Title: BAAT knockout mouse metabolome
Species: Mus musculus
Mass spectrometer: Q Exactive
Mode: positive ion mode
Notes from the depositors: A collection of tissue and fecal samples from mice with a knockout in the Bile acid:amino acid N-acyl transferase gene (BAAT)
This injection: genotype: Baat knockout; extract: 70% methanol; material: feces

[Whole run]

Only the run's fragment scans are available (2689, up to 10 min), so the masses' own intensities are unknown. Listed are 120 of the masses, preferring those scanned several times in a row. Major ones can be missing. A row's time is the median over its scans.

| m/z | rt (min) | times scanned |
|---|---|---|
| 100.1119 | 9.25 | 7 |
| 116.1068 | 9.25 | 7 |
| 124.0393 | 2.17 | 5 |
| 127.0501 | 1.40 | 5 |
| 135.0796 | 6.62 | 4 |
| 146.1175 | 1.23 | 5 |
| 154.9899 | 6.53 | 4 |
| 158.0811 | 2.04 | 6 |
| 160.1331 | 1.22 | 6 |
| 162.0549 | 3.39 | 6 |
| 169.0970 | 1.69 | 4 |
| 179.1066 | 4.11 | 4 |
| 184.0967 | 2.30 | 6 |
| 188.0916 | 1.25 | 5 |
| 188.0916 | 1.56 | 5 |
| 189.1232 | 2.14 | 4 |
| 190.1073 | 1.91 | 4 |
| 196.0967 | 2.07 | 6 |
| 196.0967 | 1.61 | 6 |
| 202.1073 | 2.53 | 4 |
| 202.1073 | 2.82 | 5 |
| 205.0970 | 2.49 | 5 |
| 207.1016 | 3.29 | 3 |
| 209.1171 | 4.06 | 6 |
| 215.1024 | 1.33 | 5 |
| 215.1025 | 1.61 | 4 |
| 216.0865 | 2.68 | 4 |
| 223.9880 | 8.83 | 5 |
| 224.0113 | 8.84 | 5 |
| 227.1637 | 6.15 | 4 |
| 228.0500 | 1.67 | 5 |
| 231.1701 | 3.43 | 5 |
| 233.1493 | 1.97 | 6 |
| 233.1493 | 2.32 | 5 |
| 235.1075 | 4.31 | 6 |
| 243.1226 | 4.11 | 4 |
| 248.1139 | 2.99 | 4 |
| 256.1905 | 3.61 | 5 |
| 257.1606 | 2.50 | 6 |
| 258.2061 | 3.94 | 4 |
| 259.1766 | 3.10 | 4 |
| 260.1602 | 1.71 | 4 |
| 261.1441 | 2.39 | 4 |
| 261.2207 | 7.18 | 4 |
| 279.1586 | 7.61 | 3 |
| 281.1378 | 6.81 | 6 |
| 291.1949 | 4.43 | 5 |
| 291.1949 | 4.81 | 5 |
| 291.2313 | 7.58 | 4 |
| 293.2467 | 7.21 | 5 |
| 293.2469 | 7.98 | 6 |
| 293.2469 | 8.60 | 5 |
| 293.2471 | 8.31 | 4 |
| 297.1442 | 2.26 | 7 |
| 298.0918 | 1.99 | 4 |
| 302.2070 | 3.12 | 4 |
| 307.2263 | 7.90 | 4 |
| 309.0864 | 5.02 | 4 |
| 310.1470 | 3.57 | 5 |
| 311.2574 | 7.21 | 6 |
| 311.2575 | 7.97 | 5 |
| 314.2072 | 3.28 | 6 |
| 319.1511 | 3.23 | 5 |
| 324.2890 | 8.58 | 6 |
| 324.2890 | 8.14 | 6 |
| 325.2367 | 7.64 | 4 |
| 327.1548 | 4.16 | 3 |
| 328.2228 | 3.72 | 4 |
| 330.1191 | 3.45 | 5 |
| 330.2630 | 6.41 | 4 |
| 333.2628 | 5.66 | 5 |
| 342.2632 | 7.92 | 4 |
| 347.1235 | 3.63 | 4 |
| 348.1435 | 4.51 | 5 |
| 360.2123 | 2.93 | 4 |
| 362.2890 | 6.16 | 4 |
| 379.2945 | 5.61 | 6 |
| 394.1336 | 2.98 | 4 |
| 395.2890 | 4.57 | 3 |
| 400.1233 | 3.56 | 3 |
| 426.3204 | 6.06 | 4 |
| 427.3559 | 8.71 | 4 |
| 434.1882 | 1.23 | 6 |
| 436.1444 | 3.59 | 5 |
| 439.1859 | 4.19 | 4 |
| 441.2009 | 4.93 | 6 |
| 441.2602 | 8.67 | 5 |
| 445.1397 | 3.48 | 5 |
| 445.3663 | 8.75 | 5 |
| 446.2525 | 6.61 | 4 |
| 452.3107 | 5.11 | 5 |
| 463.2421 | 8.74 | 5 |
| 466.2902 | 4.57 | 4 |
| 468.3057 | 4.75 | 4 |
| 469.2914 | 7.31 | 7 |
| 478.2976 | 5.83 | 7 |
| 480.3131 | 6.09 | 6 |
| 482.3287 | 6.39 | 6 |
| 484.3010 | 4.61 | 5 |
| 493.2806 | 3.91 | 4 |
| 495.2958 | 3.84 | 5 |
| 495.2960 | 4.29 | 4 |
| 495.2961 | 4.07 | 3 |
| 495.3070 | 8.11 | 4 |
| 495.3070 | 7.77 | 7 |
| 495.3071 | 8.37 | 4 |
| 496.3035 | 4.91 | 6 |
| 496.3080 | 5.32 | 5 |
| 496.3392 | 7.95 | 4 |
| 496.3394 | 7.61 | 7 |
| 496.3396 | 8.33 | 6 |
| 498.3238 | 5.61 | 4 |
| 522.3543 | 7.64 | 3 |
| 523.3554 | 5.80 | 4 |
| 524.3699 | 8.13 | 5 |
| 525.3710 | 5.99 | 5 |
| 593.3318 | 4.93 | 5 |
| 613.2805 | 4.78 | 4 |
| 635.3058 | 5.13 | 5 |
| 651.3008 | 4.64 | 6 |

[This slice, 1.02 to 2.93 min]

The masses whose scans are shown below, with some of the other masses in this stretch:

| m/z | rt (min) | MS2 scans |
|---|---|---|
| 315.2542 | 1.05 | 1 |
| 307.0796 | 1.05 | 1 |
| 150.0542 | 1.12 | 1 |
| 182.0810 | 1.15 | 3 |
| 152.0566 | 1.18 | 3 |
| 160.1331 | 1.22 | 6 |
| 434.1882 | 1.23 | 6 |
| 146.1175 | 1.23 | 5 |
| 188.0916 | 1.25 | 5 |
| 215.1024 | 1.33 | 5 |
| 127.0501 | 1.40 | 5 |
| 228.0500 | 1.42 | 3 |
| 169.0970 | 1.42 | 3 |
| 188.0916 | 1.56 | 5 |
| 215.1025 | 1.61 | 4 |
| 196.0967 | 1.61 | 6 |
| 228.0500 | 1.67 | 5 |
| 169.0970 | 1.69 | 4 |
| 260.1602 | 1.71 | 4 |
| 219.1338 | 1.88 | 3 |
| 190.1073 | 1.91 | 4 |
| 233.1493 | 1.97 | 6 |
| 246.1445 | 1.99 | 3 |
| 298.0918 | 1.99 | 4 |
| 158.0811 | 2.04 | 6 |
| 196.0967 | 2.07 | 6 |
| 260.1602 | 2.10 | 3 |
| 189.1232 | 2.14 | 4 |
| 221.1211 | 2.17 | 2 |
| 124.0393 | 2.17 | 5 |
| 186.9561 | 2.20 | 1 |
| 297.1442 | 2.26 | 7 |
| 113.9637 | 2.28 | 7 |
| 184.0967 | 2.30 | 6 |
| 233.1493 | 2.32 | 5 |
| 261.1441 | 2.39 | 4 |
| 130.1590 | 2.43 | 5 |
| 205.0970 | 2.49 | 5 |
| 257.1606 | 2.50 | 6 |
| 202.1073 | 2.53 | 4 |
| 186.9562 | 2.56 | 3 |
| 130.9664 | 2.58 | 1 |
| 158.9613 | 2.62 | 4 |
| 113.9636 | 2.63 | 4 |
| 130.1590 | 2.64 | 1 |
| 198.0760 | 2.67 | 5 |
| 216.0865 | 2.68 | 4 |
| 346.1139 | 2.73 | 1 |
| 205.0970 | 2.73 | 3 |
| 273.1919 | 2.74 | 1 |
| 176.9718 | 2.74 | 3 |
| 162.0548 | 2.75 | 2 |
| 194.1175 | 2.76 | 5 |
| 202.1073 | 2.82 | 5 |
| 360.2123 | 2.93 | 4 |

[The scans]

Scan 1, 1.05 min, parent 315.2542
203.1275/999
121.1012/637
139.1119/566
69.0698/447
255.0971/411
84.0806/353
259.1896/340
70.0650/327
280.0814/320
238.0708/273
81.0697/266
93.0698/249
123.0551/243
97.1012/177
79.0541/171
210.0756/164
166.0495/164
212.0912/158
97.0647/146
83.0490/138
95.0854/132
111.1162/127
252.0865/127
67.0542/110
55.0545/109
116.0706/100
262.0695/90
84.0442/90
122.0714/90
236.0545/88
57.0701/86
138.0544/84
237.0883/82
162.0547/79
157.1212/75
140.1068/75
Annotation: Fragments with one fitting formula: 139.1119 C9H15O+, 111.1162 C8H15+, 97.1012 C7H13+, 97.0647 C6H9O+, 95.0854 C7H11+, 93.0698 C7H9+, 84.0806 C5H10N+, 84.0442 C4H6NO+, 83.0490 C5H7O+, 81.0697 C6H9+, 79.0541 C6H7+, 70.0650 C4H8N+, 69.0698 C5H9+, 67.0542 C5H7+, 57.0701 C4H9+, 55.0545 C4H7+. Possible markers: 84.0806 (lysine or pipecolate immonium), 70.0650 (proline immonium).

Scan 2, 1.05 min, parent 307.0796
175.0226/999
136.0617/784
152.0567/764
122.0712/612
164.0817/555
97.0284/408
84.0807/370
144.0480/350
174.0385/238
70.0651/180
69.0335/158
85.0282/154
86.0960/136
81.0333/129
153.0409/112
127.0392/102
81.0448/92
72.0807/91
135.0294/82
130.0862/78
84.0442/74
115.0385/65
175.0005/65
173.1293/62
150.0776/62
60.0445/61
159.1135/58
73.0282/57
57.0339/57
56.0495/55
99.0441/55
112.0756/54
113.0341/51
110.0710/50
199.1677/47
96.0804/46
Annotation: Fragments with one fitting formula: 136.0617 C5H6N5+, 130.0862 C6H12NO2+, 127.0392 C6H7O3+, 122.0712 C6H8N3+, 115.0385 C5H7O3+, 113.0341 C4H5N2O2+, 112.0756 C6H10NO+, 99.0441 C5H7O2+, 97.0284 C5H5O2+, 86.0960 C5H12N+, 85.0282 C4H5O2+, 84.0807 C5H10N+, 84.0442 C4H6NO+, 81.0448 C4H5N2+, 81.0333 C5H5O+, 73.0282 C3H5O2+, 72.0807 C4H10N+, 70.0651 C4H8N+, 69.0335 C4H5O+, 60.0445 C2H6NO+, 57.0339 C3H5O+, 56.0495 C3H6N+. Possible markers: 136.0617 (protonated adenine), 84.0807 (lysine or pipecolate immonium), 70.0651 (proline immonium).

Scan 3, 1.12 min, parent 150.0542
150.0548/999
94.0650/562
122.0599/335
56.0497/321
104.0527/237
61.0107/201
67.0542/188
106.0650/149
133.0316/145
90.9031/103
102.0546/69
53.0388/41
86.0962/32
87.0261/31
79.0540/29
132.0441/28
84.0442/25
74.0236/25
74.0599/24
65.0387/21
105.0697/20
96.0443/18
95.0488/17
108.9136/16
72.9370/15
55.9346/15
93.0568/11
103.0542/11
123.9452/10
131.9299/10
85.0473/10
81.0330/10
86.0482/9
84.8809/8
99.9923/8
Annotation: The ion is C8H8NO2+. Possibly formed in the source. (p = 1.00).
Fragment ions:
- 53.0388: C4H5+
- 67.0542: C5H7+
- 74.0236: C2H4NO2+
- 79.0540: C6H7+
- 84.0442: C4H6NO+
- 94.0650: C6H8N+
- 106.0650: C7H8N+
- 122.0599: C7H8NO+
- 132.0441: C8H6NO+
- 150.0548: C8H8NO2+ (precursor)

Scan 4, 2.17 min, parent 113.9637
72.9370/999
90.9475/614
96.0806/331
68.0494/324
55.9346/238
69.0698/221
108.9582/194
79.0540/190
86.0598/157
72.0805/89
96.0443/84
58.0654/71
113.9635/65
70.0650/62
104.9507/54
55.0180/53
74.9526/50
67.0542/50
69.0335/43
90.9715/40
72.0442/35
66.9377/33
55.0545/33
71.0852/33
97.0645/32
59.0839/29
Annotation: Probably not a sample metabolite as such: iron adduct ion, FeC2H4NO+. (p = 0.97)

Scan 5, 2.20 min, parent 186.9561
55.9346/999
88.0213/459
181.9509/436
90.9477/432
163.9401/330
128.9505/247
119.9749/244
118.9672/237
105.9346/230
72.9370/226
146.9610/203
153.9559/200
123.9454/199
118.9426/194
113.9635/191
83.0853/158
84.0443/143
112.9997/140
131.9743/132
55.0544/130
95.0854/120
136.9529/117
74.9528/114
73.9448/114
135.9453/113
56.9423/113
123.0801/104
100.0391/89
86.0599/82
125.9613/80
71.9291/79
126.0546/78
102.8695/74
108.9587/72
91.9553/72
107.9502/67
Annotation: Reads as inorganic or metal-containing ion. (p = 0.80)

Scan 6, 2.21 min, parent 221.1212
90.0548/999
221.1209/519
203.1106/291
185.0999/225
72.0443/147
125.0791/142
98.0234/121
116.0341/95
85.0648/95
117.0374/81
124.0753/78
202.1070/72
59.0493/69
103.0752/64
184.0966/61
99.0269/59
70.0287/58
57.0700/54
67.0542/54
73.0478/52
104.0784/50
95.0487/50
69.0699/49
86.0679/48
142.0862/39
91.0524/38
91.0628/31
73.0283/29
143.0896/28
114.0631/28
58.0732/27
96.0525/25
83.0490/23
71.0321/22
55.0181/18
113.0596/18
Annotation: Likely pantothenic acid, CC(C)(CO)C(O)C(=O)NCCC(=O)O (C9H17NO5, [M+H]+). What was isolated is the M+1 isotope of that ion. (p = 0.81)

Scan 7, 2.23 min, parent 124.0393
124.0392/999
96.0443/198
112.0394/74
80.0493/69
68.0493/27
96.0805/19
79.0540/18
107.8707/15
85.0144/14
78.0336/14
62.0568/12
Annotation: Likely formula C6H5NO2 ([M+H]+, ion C6H6NO2+). (p = 0.79).
Fragment ions:
- 68.0493: C4H6N+
- 78.0336: C5H4N+
- 80.0493: C5H6N+
- 96.0443: C5H6NO+
- 124.0392: C6H6NO2+ (precursor)

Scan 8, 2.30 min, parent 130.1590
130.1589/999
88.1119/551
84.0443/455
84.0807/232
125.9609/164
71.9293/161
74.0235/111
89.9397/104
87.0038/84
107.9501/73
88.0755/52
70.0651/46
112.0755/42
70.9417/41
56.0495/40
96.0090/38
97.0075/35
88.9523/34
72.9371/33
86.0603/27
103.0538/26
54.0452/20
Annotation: Best ion formula, uncertain: C8H20N+.

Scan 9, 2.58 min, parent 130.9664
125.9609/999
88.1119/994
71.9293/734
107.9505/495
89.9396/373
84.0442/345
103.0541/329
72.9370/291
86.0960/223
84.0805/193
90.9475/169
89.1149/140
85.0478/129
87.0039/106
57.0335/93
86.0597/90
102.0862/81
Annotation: Probably not a sample metabolite as such: iron adduct ion, FeC2H5NO2+. (p = 0.97)

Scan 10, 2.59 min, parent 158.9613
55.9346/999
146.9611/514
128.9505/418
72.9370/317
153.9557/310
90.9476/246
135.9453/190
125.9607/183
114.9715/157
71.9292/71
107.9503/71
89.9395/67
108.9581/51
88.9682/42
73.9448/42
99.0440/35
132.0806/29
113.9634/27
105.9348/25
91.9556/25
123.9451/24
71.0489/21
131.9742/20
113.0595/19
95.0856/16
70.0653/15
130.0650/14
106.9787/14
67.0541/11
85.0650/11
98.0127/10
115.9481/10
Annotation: Reads as inorganic or metal-containing ion. (p = 0.80)

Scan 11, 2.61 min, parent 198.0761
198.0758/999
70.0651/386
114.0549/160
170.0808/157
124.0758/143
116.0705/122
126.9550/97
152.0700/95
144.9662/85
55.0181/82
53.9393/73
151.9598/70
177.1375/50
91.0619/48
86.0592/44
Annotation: Likely Succinyl-L-proline, O=C(O)CCC(=O)N1CCCC1C(=O)O (C9H13NO5, [M+H-H2O]+). (p = 0.77).
Fragment ions:
- 55.0181: C3H3O+
- 70.0651: C4H8N+ pyrrolinium (proline/pyrrolidine immonium)
- 86.0592: C4H8NO+
- 114.0549: C5H8NO2+
- 116.0705: C5H10NO2+
- 124.0758: C7H10NO+
- 152.0700: C8H10NO2+
- 170.0808: C8H12NO3+
- 198.0758: C9H12NO4+ (precursor)
Ranked candidates for C9H13NO5 [M+H-H2O]+:
- Succinyl-L-proline, O=C(O)CCC(=O)N1CCCC1C(=O)O: 77%
- other: 23%

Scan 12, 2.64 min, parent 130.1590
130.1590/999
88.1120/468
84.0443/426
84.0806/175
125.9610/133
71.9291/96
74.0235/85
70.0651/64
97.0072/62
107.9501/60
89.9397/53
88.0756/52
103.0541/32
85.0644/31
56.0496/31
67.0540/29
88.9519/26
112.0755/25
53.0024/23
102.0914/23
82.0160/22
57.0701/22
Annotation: Best ion formula, uncertain: C8H20N+.

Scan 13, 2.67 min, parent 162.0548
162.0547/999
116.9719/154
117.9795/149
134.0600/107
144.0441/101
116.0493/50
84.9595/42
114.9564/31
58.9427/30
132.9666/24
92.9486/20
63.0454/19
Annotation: Likely formula C9H7NO2 ([M+H]+, ion C9H8NO2+).

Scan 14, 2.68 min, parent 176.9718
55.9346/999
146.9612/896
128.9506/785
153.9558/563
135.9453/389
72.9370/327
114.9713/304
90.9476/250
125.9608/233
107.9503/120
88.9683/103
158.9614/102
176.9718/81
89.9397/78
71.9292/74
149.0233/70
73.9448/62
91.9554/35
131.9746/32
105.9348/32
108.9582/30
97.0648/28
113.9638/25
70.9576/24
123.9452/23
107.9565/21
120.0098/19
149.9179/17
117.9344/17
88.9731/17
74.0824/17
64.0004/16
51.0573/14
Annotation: Reads as inorganic or metal-containing ion. (p = 0.80)

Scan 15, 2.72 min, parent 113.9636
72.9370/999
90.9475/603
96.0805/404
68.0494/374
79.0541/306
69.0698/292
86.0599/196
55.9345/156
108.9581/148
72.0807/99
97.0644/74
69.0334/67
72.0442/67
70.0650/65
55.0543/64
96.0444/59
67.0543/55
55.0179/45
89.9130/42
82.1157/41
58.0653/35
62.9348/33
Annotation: Probably not a sample metabolite as such: iron adduct ion, FeC2H4NO+. (p = 0.97)

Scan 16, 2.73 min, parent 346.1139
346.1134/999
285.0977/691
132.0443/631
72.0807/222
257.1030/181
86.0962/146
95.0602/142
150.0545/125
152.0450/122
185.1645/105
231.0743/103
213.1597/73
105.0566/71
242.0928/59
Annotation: Formula candidates: C15H16N5O5+, score 0.68. If right, neutral C15H15N5O5, [M+H]+. Under C15H16N5O5+: fragment formulas: 285.0977 C14H13N4O3+, 257.1030 C13H13N4O2+, 242.0928 C13H12N3O2+, 152.0450 C6H6N3O2+, 150.0545 C8H8NO2+, 132.0443 C8H6NO+, 95.0602 C5H7N2+, 72.0807 C4H10N+.

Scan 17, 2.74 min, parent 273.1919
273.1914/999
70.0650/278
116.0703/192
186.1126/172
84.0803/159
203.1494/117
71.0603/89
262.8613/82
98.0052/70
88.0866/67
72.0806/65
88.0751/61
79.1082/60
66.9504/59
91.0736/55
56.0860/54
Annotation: Best ion formula, uncertain: C12H25N4O3+. (p = 0.80).
Fragment ions:
- 70.0650: C4H8N+
- 71.0603: C3H7N2+
- 72.0806: C4H10N+
- 84.0803: C5H10N+
- 88.0751: C4H10NO+
- 88.0866: C3H10N3+
- 116.0703: C5H10NO2+
- 186.1126: C9H16NO3+
- 203.1494: C8H19N4O2+
- 273.1914: C12H25N4O3+ (precursor)

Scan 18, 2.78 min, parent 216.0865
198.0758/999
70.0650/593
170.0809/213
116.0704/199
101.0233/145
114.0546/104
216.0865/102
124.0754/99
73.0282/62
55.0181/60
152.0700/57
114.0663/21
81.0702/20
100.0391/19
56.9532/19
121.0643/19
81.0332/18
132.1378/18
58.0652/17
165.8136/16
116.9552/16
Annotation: Likely Succinyl-L-proline, O=C(O)CCC(=O)N1CCCC1C(=O)O (C9H13NO5, [M+H]+). (p = 0.78).
Fragment ions:
- 55.0181: C3H3O+
- 70.0650: C4H8N+ pyrrolinium (proline/pyrrolidine immonium)
- 73.0282: C3H5O2+
- 101.0233: C4H5O3+
- 114.0546: C5H8NO2+
- 116.0704: C5H10NO2+
- 124.0754: C7H10NO+
- 152.0700: C8H10NO2+
- 170.0809: C8H12NO3+
- 198.0758: C9H12NO4+
- 216.0865: C9H14NO5+ (precursor)
Ranked candidates for C9H13NO5 [M+H]+:
- Succinyl-L-proline, O=C(O)CCC(=O)N1CCCC1C(=O)O: 78%
- other: 22%

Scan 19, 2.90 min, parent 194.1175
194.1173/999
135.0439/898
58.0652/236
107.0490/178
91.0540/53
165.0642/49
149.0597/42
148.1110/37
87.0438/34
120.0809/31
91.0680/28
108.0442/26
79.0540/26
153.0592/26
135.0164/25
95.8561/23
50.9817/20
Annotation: Tentatively (4-carboxyphenyl)methyl-trimethylazanium, C[N+](C)(C)Cc1ccc(C(=O)O)cc1 (C11H16NO2, [M]+). (p = 0.55).
Fragment ions:
- 58.0652: C3H8N+
- 91.0540: C7H7+
- 107.0490: C7H7O+
- 135.0439: C8H7O2+
- 148.1110: C10H14N+
- 149.0597: C9H9O2+
- 194.1173: C11H16NO2+ (precursor)
Ranked candidates for C11H16NO2 [M]+:
- (4-carboxyphenyl)methyl-trimethylazanium, C[N+](C)(C)Cc1ccc(C(=O)O)cc1: 55%
- (3-carboxyphenyl)methyl-trimethylazanium, C[N+](C)(C)Cc1cccc(C(=O)O)c1: 6%
- other: 39%

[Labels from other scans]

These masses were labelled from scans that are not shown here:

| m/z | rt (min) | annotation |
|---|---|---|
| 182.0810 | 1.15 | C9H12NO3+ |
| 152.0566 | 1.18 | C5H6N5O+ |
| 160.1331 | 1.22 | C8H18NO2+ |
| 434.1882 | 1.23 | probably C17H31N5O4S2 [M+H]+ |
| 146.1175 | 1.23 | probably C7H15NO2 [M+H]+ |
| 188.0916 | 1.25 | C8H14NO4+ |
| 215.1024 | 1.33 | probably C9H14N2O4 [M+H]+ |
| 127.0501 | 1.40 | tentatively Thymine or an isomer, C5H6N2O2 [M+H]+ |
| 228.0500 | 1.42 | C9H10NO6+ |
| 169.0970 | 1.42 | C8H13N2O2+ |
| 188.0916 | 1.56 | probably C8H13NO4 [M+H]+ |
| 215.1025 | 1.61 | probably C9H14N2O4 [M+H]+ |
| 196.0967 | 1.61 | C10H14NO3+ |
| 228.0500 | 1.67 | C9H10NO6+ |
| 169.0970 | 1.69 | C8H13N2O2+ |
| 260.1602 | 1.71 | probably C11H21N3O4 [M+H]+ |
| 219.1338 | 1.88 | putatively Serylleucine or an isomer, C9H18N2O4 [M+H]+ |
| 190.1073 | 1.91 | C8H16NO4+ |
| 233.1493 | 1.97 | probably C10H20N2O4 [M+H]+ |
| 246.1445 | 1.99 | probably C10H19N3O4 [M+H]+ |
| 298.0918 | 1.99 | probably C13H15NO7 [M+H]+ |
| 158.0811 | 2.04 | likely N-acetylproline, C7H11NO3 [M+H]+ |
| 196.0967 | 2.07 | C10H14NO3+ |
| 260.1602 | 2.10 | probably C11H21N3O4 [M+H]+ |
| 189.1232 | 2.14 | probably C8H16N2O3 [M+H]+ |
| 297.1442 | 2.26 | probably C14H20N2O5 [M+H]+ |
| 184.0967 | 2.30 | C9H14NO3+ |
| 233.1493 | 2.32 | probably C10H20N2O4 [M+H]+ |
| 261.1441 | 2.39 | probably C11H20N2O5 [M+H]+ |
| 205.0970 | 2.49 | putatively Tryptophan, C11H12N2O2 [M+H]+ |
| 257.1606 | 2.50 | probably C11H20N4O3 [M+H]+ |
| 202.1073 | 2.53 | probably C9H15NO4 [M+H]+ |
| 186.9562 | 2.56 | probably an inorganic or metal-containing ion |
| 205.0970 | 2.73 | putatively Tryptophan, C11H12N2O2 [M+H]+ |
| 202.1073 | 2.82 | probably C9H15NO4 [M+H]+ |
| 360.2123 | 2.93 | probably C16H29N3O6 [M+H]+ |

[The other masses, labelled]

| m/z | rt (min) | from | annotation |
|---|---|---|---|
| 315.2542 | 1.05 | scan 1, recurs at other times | unknown (perhaps background, or a peak's tail) |
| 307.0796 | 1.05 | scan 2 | unknown |
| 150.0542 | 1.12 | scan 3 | C8H8NO2+ |
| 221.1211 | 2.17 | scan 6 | perhaps an isotope peak of C9H18NO5+ |
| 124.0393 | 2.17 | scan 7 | probably C6H5NO2 [M+H]+ |
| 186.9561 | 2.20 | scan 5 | probably an inorganic or metal-containing ion |
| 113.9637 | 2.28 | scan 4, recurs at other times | probably an iron adduct ion (perhaps background, or a peak's tail) |
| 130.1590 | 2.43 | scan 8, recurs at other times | tentatively C8H20N+ (perhaps background, or a peak's tail) |
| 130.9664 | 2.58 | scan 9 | probably an iron adduct ion |
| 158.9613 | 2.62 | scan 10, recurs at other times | probably an inorganic or metal-containing ion (perhaps background, or a peak's tail) |
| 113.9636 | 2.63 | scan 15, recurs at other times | probably an iron adduct ion (perhaps background, or a peak's tail) |
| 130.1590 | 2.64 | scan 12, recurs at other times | tentatively C8H20N+ (perhaps background, or a peak's tail) |
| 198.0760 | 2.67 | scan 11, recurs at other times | likely Succinyl-L-proline, C9H13NO5 [M+H-H2O]+ (perhaps background, or a peak's tail) |
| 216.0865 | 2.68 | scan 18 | likely Succinyl-L-proline, C9H13NO5 [M+H]+ |
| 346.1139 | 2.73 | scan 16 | unknown |
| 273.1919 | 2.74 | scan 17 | tentatively C12H25N4O3+ |
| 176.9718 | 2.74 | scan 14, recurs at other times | probably an inorganic or metal-containing ion (perhaps background, or a peak's tail) |
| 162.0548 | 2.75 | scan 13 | probably C9H7NO2 [M+H]+ |
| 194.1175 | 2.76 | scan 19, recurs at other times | tentatively (4-carboxyphenyl)methyl-trimethylazanium, C11H16NO2 [M]+, usually a lab contaminant (perhaps background, or a peak's tail) |